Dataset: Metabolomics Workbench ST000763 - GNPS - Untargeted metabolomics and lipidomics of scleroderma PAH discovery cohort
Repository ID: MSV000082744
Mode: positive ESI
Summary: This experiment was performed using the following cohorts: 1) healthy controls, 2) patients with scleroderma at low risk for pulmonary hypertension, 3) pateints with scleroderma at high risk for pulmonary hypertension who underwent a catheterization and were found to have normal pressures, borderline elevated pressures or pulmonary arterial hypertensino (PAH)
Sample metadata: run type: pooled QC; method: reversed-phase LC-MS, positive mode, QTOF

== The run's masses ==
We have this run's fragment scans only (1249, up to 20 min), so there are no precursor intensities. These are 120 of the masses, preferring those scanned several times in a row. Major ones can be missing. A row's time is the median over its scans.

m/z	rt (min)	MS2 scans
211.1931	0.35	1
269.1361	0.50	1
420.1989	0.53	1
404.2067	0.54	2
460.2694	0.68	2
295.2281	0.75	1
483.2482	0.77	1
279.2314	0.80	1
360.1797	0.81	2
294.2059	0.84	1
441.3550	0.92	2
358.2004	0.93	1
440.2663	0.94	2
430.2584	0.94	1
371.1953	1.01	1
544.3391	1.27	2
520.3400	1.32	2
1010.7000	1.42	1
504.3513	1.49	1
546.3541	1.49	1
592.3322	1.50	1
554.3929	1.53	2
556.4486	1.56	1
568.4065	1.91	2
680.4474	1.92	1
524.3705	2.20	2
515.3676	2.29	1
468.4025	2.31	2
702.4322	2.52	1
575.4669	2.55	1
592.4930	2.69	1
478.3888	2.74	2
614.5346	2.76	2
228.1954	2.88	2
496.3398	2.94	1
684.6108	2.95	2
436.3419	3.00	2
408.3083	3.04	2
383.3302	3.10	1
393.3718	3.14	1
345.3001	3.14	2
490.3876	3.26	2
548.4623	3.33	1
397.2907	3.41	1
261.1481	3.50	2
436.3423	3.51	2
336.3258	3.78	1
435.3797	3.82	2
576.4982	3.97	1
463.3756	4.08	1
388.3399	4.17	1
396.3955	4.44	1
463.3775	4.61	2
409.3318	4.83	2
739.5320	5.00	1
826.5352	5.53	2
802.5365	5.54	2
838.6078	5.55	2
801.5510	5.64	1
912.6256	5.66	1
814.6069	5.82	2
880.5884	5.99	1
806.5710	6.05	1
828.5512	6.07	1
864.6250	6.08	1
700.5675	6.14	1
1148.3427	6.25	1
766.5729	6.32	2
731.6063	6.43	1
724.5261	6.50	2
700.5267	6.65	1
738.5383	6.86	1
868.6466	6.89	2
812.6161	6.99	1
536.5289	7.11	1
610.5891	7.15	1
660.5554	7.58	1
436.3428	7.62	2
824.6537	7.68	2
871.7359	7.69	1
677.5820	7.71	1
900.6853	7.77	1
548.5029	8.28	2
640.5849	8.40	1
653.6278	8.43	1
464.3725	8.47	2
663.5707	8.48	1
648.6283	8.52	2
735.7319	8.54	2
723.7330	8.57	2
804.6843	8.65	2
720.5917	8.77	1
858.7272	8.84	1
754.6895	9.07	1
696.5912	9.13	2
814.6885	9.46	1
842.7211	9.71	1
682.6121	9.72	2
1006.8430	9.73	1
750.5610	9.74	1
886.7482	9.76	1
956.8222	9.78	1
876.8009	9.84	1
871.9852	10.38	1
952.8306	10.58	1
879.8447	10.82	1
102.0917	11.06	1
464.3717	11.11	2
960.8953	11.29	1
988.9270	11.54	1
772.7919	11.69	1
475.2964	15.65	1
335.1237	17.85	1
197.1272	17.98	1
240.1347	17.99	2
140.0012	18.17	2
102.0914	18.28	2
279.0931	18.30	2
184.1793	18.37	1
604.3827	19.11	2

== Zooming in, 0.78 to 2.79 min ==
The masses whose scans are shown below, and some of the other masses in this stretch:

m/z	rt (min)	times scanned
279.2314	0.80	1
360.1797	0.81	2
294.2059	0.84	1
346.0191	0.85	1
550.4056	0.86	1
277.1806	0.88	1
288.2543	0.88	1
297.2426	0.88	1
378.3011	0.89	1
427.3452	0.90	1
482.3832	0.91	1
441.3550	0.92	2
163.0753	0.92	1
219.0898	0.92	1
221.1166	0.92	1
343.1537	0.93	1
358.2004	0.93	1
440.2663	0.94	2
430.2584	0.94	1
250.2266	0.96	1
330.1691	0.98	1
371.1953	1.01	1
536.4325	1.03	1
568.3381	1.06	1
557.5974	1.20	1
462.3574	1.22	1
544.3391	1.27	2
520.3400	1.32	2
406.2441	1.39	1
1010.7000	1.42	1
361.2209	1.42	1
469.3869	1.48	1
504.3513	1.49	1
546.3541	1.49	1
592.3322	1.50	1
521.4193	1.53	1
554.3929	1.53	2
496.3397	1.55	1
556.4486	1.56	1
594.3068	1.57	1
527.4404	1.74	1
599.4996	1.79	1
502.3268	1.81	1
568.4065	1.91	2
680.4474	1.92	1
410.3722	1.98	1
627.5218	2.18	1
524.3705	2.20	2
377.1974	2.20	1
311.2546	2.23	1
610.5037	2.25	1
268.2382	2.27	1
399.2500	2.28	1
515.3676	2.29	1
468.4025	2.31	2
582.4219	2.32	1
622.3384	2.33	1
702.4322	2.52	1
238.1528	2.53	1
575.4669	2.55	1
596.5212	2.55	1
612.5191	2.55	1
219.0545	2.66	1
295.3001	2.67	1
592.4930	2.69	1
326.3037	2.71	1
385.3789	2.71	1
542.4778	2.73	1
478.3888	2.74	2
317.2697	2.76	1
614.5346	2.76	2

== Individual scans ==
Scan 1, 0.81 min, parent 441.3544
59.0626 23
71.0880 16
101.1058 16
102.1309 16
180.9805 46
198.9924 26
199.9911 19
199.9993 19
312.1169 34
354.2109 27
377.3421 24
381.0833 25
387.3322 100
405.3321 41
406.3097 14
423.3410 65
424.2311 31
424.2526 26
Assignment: No formula scored well. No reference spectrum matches.

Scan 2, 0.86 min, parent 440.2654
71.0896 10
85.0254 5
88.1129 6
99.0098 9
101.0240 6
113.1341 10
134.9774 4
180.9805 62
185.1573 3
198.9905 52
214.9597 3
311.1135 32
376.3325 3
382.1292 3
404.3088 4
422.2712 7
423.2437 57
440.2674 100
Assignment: Fragments with one fitting formula: 101.0240 C4H5O3+, 88.1129 C5H14N+. No formula scored well. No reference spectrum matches.

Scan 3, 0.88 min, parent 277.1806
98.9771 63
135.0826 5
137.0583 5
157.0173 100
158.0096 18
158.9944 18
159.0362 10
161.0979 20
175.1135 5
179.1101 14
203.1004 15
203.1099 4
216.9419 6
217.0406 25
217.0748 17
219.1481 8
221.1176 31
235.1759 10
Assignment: Likely calcium adduct ion: CaC11H29N2O3+.

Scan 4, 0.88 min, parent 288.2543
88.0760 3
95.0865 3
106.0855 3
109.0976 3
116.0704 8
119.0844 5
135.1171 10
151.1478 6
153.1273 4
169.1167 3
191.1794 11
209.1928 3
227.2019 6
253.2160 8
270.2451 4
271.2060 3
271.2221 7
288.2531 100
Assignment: Best ion formula, uncertain: C16H34NO3+.
Fragment ions: 88.0760 C4H10NO+; 95.0865 C7H11+; 106.0855 C4H12NO2+ (loss of C12H22O); 116.0704 C5H10NO2+ (loss of C11H24O); 135.1171 C10H15+; 151.1478 C11H19+; 153.1273 C10H17O+; 191.1794 C14H23+; 227.2019 C14H27O2+ (loss of C2H7NO); 253.2160 C16H29O2+ (loss of H2O + NH3); 288.2531 C16H34NO3+ (precursor)

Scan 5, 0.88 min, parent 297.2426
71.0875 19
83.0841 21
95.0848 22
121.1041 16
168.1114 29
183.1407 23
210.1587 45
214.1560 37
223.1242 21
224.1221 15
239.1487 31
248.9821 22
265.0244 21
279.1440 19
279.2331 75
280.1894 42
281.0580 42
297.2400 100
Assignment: Mass differences fit H2O to 279.2331. No formula scored well. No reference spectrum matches.

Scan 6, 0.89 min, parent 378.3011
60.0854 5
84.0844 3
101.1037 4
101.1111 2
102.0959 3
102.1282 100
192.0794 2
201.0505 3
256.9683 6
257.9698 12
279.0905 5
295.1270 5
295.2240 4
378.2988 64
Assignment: Fragments with one fitting formula: 102.1282 C6H16N+. Candidate ion formulas, none certain: C23H40NO3+ 0.09. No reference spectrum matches.

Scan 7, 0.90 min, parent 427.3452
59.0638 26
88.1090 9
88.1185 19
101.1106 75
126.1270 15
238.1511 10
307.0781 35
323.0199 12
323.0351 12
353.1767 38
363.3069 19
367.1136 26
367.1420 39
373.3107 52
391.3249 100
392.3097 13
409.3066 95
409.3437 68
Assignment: Mass differences fit H2O + NH3 to 392.3097, 2 H2O to 391.3249. Fragments with one fitting formula: 126.1270 C8H16N+. No formula scored well. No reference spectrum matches.

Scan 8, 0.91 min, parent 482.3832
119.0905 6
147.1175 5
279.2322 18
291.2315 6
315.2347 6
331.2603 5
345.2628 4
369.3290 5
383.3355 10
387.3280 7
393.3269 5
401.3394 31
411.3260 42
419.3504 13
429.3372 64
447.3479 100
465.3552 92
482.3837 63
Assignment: Ion C28H52NO5+, likely [M+NH4]+ of C28H48O5; structure open.
Fragment ions: 147.1175 C11H15+; 279.2322 C18H31O2+; 291.2315 C19H31O2+ (loss of C9H21NO3); 345.2628 C19H37O5+ (loss of C9H15N); 387.3280 C26H43O2+; 411.3260 C28H43O2+; 419.3504 C27H47O3+ (loss of CH5NO2); 429.3372 C28H45O3+ (loss of 2 H2O + NH3); 447.3479 C28H47O4+ (loss of H2O + NH3); 482.3837 C28H52NO5+ (precursor)

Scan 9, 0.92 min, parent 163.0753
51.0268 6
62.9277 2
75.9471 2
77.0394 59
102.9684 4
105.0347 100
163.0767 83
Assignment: Best ion formula, uncertain: C10H11O2+. The call may need more than this one scan.

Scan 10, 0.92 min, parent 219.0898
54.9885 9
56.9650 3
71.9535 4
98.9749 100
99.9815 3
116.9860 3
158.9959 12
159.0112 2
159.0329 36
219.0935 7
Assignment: Likely metal adduct ion.

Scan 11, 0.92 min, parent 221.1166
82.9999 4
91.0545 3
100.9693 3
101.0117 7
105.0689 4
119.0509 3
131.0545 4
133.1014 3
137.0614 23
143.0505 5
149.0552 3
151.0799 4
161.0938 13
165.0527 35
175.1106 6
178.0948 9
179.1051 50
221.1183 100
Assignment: Composition C13H17O3+; not identified further. This scan alone may not settle the call.

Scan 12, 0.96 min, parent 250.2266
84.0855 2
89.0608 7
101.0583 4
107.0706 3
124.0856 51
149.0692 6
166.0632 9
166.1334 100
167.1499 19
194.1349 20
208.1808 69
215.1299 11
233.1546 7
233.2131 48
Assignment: Mass differences fit C3H6 to 208.1808. No formula scored well. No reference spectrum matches.

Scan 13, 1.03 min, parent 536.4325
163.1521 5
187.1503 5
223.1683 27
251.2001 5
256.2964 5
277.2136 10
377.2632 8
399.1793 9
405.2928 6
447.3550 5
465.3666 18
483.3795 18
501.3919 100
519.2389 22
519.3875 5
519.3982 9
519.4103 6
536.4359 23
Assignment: Candidate ion formulas, none certain: C32H58NO5+ 0.18. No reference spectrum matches.

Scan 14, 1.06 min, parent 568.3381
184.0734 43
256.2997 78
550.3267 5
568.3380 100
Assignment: Likely the lipid LPC 22:6 (C30H50NO7P, [M+H]+).
Fragment ions: 184.0734 C5H15NO4P+; 256.2997 C17H38N+; 550.3267 C30H49NO6P+ (loss of H2O); 568.3380 C30H51NO7P+ (precursor)

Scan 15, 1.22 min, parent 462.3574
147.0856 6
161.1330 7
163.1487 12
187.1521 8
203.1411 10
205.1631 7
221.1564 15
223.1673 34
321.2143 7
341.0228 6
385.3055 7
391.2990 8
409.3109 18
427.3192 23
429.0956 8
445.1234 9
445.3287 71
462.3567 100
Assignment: Best ion formula, uncertain: C28H48NO4+. This scan alone may not settle the call.

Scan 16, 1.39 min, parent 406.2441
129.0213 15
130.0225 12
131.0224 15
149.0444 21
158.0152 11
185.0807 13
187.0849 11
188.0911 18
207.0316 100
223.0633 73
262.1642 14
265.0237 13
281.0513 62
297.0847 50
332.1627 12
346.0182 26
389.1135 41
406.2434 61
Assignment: Likely siloxane background ion.

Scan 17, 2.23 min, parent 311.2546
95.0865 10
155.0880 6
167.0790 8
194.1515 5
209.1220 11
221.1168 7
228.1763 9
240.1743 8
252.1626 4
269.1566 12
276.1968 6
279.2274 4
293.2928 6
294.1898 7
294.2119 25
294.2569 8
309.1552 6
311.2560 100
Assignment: Best ion formula, uncertain: C17H36NaO3+. This ion alone may not settle the call.

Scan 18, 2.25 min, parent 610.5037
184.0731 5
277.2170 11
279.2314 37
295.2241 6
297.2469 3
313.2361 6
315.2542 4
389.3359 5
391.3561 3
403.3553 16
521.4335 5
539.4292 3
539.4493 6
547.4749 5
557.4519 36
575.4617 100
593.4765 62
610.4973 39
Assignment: Ion C36H68NO6+, likely [M+NH4]+ of C36H64O6; structure open.

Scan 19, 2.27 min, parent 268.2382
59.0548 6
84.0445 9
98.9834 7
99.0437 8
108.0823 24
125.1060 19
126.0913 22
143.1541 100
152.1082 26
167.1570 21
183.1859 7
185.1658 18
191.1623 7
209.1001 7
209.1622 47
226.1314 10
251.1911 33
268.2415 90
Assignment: Fragments with one fitting formula: 152.1082 C9H14NO+, 143.1541 C8H19N2+, 84.0445 C4H6NO+. No formula scored well. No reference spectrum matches.

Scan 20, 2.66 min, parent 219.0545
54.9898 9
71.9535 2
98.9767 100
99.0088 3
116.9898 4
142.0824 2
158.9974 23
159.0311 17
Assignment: Likely metal adduct ion.

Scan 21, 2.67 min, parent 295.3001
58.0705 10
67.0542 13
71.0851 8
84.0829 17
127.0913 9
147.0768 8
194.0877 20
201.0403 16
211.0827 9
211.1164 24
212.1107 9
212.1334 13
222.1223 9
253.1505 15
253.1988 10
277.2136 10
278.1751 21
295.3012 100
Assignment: Fragments with one fitting formula: 71.0851 C5H11+, 67.0542 C5H7+. No formula scored well. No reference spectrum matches.

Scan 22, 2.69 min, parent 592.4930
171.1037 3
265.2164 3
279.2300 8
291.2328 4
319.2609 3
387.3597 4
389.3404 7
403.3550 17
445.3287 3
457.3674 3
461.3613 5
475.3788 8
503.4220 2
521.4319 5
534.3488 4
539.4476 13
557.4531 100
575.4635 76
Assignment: Best ion formula, uncertain: C36H66NO5+. This ion alone may not settle the call.

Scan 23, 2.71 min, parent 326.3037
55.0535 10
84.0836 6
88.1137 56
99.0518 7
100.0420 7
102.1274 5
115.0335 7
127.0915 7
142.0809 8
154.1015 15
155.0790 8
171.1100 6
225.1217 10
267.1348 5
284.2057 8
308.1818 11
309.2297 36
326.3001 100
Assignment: Fragments with one fitting formula: 102.1274 C6H16N+, 55.0535 C4H7+. No formula scored well. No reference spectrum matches.

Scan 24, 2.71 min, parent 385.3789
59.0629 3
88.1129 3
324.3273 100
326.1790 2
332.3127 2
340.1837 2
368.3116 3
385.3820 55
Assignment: Candidate ion formulas, none certain: C23H49N2O2+ 0.35. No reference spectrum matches.

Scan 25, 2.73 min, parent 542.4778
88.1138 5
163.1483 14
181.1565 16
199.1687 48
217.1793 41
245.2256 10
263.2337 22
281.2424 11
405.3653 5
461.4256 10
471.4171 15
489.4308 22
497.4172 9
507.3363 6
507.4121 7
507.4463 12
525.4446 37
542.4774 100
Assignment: Fragments with one fitting formula: 163.1483 C12H19+. No formula scored well. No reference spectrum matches.

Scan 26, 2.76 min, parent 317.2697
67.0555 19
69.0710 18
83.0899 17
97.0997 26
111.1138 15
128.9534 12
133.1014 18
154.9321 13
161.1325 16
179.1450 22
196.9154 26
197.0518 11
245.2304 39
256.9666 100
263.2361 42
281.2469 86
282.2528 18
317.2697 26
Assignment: Composition C18H37O4+; not identified further.

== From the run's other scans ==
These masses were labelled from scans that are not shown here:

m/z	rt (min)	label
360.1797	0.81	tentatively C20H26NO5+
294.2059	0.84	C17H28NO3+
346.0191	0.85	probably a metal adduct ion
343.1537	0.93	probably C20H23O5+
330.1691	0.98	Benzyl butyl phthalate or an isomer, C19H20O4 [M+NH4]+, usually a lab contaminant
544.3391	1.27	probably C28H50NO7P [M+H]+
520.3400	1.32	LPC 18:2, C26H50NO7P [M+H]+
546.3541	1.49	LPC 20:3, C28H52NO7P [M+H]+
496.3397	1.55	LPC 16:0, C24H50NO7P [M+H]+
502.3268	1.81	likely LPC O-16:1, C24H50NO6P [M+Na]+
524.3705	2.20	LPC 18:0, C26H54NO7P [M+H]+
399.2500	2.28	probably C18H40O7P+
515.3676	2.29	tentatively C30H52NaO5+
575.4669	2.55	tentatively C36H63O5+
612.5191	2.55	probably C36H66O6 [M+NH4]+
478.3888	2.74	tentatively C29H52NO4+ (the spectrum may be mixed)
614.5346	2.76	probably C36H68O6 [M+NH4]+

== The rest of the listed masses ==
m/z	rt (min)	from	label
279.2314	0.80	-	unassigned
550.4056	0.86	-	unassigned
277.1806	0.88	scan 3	probably a calcium adduct ion
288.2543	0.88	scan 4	tentatively C16H34NO3+
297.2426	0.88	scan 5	unassigned
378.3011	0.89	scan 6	unassigned
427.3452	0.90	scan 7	unassigned
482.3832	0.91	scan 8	probably C28H48O5 [M+NH4]+
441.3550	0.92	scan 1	unassigned
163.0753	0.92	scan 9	tentatively C10H11O2+
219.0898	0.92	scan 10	probably a metal adduct ion
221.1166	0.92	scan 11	probably C13H17O3+
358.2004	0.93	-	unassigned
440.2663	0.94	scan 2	unassigned
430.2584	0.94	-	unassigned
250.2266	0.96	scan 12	unassigned
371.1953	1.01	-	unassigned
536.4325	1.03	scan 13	unassigned
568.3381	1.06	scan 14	likely LPC 22:6, C30H50NO7P [M+H]+
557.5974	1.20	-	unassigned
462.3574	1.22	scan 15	tentatively C28H48NO4+
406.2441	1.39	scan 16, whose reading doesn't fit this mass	unassigned
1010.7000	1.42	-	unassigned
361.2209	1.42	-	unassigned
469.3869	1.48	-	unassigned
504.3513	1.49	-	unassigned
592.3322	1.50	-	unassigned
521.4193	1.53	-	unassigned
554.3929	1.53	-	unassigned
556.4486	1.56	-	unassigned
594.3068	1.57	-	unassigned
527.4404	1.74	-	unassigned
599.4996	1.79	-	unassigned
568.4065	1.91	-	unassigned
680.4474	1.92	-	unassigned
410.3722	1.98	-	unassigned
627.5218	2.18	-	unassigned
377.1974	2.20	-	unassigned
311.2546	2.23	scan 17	tentatively C17H36NaO3+
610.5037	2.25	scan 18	probably C36H64O6 [M+NH4]+
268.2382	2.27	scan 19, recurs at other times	unassigned (perhaps background, or a peak's tail)
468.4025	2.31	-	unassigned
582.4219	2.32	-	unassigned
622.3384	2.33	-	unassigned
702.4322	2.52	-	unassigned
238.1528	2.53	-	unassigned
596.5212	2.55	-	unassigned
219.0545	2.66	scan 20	probably a metal adduct ion
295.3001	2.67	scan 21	unassigned
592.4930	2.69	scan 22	tentatively C36H66NO5+
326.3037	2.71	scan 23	unassigned
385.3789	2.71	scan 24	unassigned
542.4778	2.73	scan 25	unassigned
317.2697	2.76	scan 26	probably C18H37O4+